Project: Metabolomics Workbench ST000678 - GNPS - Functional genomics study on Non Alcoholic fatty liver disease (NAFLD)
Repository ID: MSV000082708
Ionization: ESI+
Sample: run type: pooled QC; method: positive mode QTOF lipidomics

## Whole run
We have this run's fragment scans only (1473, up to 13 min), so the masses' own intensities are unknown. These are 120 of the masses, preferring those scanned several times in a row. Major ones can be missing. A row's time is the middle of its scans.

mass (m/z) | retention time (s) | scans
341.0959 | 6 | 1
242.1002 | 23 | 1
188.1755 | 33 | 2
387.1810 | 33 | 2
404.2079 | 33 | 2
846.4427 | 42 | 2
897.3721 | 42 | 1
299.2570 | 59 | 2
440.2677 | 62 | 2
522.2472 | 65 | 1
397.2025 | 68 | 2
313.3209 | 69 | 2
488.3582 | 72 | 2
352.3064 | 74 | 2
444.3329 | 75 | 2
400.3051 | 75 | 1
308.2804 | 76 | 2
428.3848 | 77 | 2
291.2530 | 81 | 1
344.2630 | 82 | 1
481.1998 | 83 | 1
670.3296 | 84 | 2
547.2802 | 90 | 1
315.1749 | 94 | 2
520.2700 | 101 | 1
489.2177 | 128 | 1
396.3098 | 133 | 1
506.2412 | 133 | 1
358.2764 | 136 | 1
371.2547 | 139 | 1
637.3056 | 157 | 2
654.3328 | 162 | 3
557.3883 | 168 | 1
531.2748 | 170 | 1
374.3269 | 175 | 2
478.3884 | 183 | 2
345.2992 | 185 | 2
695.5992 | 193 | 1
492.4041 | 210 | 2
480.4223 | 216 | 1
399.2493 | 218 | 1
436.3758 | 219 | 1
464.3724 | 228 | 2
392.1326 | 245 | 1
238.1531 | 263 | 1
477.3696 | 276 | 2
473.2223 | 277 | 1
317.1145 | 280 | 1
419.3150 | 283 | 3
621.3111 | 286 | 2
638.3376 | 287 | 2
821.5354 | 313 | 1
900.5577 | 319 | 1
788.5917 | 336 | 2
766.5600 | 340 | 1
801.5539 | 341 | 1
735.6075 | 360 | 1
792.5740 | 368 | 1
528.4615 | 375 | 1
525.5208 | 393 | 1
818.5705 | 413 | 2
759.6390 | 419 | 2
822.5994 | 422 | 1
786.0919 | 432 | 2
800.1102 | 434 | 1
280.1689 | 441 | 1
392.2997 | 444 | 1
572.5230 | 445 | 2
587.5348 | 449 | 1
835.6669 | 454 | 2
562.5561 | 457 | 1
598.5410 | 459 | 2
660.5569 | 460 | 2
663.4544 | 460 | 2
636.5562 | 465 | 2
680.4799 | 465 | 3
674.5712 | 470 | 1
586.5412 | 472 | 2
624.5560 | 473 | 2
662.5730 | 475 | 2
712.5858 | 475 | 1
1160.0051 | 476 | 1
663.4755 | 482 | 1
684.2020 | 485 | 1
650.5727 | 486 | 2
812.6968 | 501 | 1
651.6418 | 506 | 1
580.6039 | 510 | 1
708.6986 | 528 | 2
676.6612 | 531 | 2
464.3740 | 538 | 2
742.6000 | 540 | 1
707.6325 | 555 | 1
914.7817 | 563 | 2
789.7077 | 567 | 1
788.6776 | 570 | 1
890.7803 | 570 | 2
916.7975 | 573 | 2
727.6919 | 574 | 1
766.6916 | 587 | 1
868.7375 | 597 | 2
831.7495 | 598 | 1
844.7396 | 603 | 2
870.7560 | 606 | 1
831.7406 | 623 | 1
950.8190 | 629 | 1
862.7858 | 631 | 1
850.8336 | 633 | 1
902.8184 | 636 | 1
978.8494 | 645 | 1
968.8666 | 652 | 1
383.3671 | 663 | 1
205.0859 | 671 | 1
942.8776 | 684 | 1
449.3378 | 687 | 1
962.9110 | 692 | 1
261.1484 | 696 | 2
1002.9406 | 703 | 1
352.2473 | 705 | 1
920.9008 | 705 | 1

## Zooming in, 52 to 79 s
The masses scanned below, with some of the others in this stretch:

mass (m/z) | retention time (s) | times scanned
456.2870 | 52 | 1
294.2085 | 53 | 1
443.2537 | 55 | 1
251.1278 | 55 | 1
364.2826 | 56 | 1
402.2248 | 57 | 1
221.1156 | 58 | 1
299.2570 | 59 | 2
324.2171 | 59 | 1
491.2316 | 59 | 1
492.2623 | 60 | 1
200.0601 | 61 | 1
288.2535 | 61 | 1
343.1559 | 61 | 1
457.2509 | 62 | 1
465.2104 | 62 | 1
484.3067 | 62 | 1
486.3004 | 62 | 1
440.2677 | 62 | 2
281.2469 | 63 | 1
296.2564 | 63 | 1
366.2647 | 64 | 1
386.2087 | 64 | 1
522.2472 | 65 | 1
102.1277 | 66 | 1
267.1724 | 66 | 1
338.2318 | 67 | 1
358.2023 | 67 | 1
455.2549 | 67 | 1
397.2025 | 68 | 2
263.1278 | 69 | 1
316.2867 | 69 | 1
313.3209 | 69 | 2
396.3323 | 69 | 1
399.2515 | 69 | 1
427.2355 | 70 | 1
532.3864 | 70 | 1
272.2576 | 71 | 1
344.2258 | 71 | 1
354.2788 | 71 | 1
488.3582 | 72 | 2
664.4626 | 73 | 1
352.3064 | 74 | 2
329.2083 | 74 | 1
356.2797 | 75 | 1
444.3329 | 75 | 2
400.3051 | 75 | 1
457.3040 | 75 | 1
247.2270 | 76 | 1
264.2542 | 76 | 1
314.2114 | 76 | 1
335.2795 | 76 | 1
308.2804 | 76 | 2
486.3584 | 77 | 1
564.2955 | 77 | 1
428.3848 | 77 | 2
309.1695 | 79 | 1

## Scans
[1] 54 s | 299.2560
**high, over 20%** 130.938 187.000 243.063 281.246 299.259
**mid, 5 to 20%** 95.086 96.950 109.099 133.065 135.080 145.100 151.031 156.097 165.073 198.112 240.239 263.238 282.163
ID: Unknown.

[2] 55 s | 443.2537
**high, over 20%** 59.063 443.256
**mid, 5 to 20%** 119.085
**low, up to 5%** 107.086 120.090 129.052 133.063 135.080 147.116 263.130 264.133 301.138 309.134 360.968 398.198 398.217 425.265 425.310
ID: Fragments with one fitting formula: 147.116 C11H15+, 119.085 C9H11+.

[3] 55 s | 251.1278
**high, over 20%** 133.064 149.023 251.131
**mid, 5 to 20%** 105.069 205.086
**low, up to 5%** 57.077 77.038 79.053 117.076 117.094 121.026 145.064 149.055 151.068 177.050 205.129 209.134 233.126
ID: Tentative composition C14H19O4+. This scan alone may not settle the call. (p = 0.77).
Fragment ions:
133.064: C9H9O+
149.023: C8H5O3+
205.086: C12H13O3+ (loss of C2H6O)

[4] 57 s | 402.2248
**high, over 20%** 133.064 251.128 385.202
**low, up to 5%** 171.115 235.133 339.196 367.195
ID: Tentative composition C23H32NO5+. (p = 0.67).
Fragment ions:
133.064: C9H9O+
235.133: C14H19O3+
251.128: C14H19O4+
385.202: C23H29O5+ (loss of NH3)

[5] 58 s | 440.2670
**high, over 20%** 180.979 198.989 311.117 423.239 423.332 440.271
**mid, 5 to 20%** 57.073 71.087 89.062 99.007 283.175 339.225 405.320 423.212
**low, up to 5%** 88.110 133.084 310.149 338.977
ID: Losses from the precursor: NH3 to 423.239. Fragments with one fitting formula: 99.007 C4H3O3+.

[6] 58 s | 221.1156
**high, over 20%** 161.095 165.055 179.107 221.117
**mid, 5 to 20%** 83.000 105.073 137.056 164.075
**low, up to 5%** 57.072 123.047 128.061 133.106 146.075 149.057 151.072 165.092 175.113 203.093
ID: Losses from the precursor: C2H4O2 to 161.095. Fragments with one fitting formula: 165.092 C10H13O2+.

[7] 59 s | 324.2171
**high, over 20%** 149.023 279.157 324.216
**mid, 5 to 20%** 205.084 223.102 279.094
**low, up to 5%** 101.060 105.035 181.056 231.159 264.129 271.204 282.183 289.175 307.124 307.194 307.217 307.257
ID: Tentative composition C18H30NO4+. This scan alone may not settle the call.

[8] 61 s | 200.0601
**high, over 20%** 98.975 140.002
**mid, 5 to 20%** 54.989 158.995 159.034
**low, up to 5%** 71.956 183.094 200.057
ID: Probably not a sample metabolite as such: calcium adduct ion, CaC7H14NO3+. (p = 0.58)

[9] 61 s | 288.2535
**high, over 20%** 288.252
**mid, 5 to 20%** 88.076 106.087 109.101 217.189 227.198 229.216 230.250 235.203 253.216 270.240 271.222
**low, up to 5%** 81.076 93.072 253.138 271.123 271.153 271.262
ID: Tentative composition C16H34NO3+. This scan alone may not settle the call.

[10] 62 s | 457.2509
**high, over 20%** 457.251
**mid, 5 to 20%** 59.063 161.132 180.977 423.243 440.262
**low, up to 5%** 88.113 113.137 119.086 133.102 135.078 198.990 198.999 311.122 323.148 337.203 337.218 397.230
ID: Fragments with one fitting formula: 161.132 C12H17+, 88.113 C5H14N+.

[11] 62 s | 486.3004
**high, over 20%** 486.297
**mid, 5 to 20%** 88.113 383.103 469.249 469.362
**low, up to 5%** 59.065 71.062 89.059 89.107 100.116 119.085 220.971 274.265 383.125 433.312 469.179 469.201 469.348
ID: Fragments with one fitting formula: 119.085 C9H11+, 89.107 C4H13N2+, 88.113 C5H14N+.

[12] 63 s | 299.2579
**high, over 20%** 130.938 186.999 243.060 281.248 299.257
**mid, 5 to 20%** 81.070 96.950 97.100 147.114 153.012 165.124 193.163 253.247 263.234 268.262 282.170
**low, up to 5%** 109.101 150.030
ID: The ion is C18H35O3+. This scan alone may not settle the call.

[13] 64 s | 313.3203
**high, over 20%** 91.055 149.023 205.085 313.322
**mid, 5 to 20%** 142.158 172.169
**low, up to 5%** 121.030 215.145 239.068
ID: Likely formula C19H40N2O ([M+H]+, ion C19H41N2O+).

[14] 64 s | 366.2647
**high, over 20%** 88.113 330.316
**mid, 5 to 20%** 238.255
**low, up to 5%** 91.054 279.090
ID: Tentative composition C21H36NO4+. (p = 0.63).
Fragment ions:
88.113: C5H14N+

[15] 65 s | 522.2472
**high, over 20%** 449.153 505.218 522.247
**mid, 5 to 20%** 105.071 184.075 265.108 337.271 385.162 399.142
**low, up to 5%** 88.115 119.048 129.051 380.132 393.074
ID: Ranked ion formulas (unconfirmed): C28H35F3NO5+ 0.20; C25H36N3O9+ 0.14.

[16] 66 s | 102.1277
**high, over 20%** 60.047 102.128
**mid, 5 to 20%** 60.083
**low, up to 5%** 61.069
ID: Tentative composition C6H16N+.

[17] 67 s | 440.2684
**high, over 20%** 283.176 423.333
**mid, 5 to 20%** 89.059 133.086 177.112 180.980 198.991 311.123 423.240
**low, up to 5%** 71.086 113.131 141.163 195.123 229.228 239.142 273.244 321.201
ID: Tentative composition C20H42NO7S+. (p = 0.63).
Fragment ions:
71.086: C5H11+
89.059: C4H9O2+
133.086: C6H13O3+
177.112: C8H17O4+
180.980: C4H5O6S+
198.991: C4H7O7S+
283.176: C12H27O7+
423.240: C20H39O7S+ (loss of NH3)

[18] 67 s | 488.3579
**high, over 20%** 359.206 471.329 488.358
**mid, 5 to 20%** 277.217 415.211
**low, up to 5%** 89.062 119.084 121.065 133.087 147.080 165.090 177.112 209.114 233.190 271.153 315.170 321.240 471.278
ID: Likely CC(C)(C)CC(C)(C)c1ccc(OCCOCCOCCOCCOCCOCCO)cc1 (C26H46O7, [M+NH4]+). (p = 0.77). Class: Benzene and substituted derivatives.
Ranked candidates for C26H46O7 [M+NH4]+:
CC(C)(C)CC(C)(C)c1ccc(OCCOCCOCCOCCOCCOCCO)cc1: 0.77
something else: 0.23
Fragment ions:
233.190: C16H25O+ (piece *CCOc1ccc(C(C)(C)CC(C)(C)C)cc1)
359.206: C18H31O7+ (piece *c1ccc(OCCOCCOCCOCCOCCOCCO)cc1)
471.329: C26H47O7+ (loss of NH3)
488.358: precursor

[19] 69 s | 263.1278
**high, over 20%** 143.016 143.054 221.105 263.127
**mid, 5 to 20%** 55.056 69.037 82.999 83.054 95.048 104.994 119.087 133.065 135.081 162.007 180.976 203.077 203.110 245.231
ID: Tentative composition C15H19O4+.

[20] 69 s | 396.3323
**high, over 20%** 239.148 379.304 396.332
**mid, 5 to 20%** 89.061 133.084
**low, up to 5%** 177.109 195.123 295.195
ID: [M+NH4]+ of C20H42O6; a weak lead is 2-[2-[2-[2-(2-decoxyethoxy)ethoxy]ethoxy]ethoxy]ethanol, CCCCCCCCCCOCCOCCOCCOCCOCCO or something close to it. (p = 0.51). Class: Organooxygen compounds.
Ranked candidates for C20H42O6 [M+NH4]+:
2-[2-[2-[2-(2-decoxyethoxy)ethoxy]ethoxy]ethoxy]ethanol, CCCCCCCCCCOCCOCCOCCOCCOCCO: 0.35
CC(C)CCCCCCCOCCOCCOCCOCCOCCO: 0.11
CCCCCCC(C)CCOCCOCCOCCOCCOCCO: 0.05
CCCCC(C)CCCCOCCOCCOCCOCCOCCO: 0.05
CCCCCCCC(C)COCCOCCOCCOCCOCCO: 0.05
something else: 0.39
Fragment ions:
89.061: C4H9O2+
239.148: C10H23O6+
379.304: C20H43O6+ (loss of NH3)
396.332: precursor

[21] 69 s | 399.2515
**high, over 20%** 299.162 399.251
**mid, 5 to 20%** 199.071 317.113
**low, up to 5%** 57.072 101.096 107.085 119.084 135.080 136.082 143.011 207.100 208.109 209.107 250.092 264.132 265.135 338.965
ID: Tentatively Tri(butoxyethyl)phosphate, CCCCOCCOP(=O)(OCCOCCCC)OCCOCCCC (C18H39O7P, [M+H]+). (p = 0.58). Class: Organic phosphoric acids and derivatives.
Ranked candidates for C18H39O7P [M+H]+:
Tri(butoxyethyl)phosphate, CCCCOCCOP(=O)(OCCOCCCC)OCCOCCCC: 0.69
tris[1-(2-methylpropoxy)ethyl] phosphate, CC(C)COC(C)OP(=O)(OC(C)OCC(C)C)OC(C)OCC(C)C: 0.06
tris(1-propoxypropyl) phosphate, CCCOC(CC)OP(=O)(OC(CC)OCCC)OC(CC)OCCC: 0.04
something else: 0.21
Fragment ions:
101.096: C6H13O+
107.085: C8H11+
135.080: C9H11O+
143.011: C2H8O5P+
299.162: C12H28O6P+
399.251: precursor

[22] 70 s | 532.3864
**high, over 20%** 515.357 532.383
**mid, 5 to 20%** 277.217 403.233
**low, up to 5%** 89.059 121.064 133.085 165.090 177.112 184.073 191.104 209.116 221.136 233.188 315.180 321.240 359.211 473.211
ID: Likely CC(C)(C)CC(C)(C)c1ccc(OCCOCCOCCOCCOCCOCCOCCO)cc1 (C28H50O8, [M+NH4]+). (p = 0.73).
Ranked candidates for C28H50O8 [M+NH4]+:
CC(C)(C)CC(C)(C)c1ccc(OCCOCCOCCOCCOCCOCCOCCO)cc1: 0.73
CCCCCC(C)(C)c1ccc(OCCOCCOCCOCCOCCOCCOCCO)cc1: 0.03
something else: 0.24
Fragment ions:
209.116: C12H17O3+
277.217: C18H29O2+ (piece *CCOCCOc1ccc(C(C)(C)CC(C)(C)C)cc1)
403.233: C20H35O8+ (piece *c1ccc(OCCOCCOCCOCCOCCOCCOCCO)cc1)
515.357: C28H51O8+ (loss of NH3)
532.383: precursor

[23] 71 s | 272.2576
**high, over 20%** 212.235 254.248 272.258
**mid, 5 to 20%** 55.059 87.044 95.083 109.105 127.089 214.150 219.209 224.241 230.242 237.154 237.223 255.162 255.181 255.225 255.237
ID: Tentative composition C16H34NO2+. (p = 0.75).
Fragment ions:
87.044: C4H7O2+
254.248: C16H32NO+ (loss of H2O)
272.258: precursor

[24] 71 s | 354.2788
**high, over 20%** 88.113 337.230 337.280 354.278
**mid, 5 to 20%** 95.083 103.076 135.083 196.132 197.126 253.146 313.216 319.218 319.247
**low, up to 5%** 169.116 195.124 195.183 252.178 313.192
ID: Fragments with one fitting formula: 103.076 C5H11O2+, 88.113 C5H14N+.

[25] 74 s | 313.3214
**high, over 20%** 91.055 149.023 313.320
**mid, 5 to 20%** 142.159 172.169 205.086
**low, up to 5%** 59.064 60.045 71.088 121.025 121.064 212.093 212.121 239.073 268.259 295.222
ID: Likely formula C19H40N2O ([M+H]+, ion C19H41N2O+). (p = 0.88). Class: Carboxylic acids and derivatives.
Fragment ions:
60.045: C2H6NO+
91.055: C7H7+
142.159: C9H20N+
172.169: C10H22NO+
313.320: precursor

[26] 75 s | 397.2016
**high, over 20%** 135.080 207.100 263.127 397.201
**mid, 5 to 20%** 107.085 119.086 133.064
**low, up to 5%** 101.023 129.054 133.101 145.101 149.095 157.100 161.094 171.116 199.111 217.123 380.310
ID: Tentative composition C24H29O5+. (p = 0.58).
Ranked candidates for C24H30O6 [M+H-H2O]+:
Dimethyldibenzylidene sorbitol, Cc1ccc(C2OC3COC(c4ccc(C)c(C)c4)OC3C(C(O)CO)O2)cc1C: 0.10
Cc1cc(C)cc(C2OC3COC(c4cc(C)cc(C)c4)OC3C(C(O)CO)O2)c1: 0.03
something else: 0.87
Fragment ions:
101.023: C4H5O3+
107.085: C8H11+
119.086: C9H11+
129.054: C6H9O3+
133.064: C9H9O+
133.101: C10H13+
135.080: C9H11O+
145.101: C11H13+
149.095: C10H13O+
171.116: C13H15+
199.111: C14H15O+
207.100: C12H15O3+
217.123: C14H17O2+
263.127: C15H19O4+
397.201: precursor

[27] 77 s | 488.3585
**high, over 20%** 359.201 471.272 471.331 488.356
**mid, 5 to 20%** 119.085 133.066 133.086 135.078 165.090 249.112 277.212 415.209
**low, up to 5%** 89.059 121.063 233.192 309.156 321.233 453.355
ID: Likely CC(C)(C)CC(C)(C)c1ccc(OCCOCCOCCOCCOCCOCCO)cc1 (C26H46O7, [M+NH4]+). (p = 0.73). Class: Benzene and substituted derivatives. This scan alone may not settle the call.
Ranked candidates for C26H46O7 [M+NH4]+:
CC(C)(C)CC(C)(C)c1ccc(OCCOCCOCCOCCOCCOCCO)cc1: 0.73
something else: 0.27
Fragment ions:
119.085: C9H11+
249.112: C14H17O4+
471.331: C26H47O7+ (loss of NH3)
488.356: precursor

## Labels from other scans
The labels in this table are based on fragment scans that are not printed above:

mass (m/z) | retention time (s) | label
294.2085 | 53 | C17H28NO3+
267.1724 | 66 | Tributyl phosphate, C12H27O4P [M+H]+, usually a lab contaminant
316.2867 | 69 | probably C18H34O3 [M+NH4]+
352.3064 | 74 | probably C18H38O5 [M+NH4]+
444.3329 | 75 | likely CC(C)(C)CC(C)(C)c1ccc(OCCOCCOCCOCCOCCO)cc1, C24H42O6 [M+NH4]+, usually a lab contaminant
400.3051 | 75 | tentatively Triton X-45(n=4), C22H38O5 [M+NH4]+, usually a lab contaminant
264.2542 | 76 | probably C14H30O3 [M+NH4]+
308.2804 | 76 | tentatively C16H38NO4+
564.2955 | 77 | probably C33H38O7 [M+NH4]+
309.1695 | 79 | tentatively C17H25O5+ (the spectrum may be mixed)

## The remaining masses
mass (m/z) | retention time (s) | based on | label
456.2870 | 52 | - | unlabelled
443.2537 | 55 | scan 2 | unlabelled
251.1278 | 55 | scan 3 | tentatively C14H19O4+
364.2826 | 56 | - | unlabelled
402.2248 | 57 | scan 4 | tentatively C23H32NO5+
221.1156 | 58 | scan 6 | unlabelled
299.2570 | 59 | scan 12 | probably C18H35O3+
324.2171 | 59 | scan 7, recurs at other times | tentatively C18H30NO4+ (perhaps background, or a peak's tail)
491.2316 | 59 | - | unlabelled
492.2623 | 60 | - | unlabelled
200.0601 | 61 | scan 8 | probably a calcium adduct ion
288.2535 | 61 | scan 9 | tentatively C16H34NO3+
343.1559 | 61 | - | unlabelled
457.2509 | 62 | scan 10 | unlabelled
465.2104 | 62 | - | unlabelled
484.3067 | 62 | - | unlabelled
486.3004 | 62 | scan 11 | unlabelled
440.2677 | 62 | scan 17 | tentatively C20H42NO7S+
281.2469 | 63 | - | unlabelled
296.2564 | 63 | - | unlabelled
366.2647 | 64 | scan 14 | tentatively C21H36NO4+
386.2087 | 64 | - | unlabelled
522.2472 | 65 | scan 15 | unlabelled
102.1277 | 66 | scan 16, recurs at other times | tentatively C6H16N+ (perhaps background, or a peak's tail)
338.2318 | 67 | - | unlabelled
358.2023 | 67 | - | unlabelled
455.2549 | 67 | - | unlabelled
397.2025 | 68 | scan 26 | tentatively C24H29O5+
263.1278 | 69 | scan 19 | tentatively C15H19O4+
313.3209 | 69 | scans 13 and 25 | probably C19H40N2O [M+H]+
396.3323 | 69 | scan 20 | tentatively 2-[2-[2-[2-(2-decoxyethoxy)ethoxy]ethoxy]ethoxy]ethanol or an isomer, C20H42O6 [M+NH4]+, usually a lab contaminant
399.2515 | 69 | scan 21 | tentatively Tri(butoxyethyl)phosphate, C18H39O7P [M+H]+, usually a lab contaminant
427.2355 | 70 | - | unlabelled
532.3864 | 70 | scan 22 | likely CC(C)(C)CC(C)(C)c1ccc(OCCOCCOCCOCCOCCOCCOCCO)cc1, C28H50O8 [M+NH4]+, usually a lab contaminant
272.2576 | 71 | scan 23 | tentatively C16H34NO2+
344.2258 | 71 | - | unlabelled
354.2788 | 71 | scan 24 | unlabelled
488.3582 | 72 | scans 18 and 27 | likely CC(C)(C)CC(C)(C)c1ccc(OCCOCCOCCOCCOCCOCCO)cc1, C26H46O7 [M+NH4]+, usually a lab contaminant
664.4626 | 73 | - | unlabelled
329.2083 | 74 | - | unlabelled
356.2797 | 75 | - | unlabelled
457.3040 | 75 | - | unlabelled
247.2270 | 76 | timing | probably [M+H]+ of the molecule that gives 264.2542 (C14H30O3)
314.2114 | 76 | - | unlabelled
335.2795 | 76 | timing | probably [M+H]+ of the molecule that gives 352.3064 (C18H38O5)
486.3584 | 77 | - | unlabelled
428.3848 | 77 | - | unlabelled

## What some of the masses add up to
- At 74 s, 2 masses probably come from one molecule, C18H38O5: 352.3064 [M+NH4]+ and 335.2795 [M+H]+.
- At 76 s, 2 masses probably come from one molecule, C14H30O3: 264.2542 [M+NH4]+ and 247.2270 [M+H]+.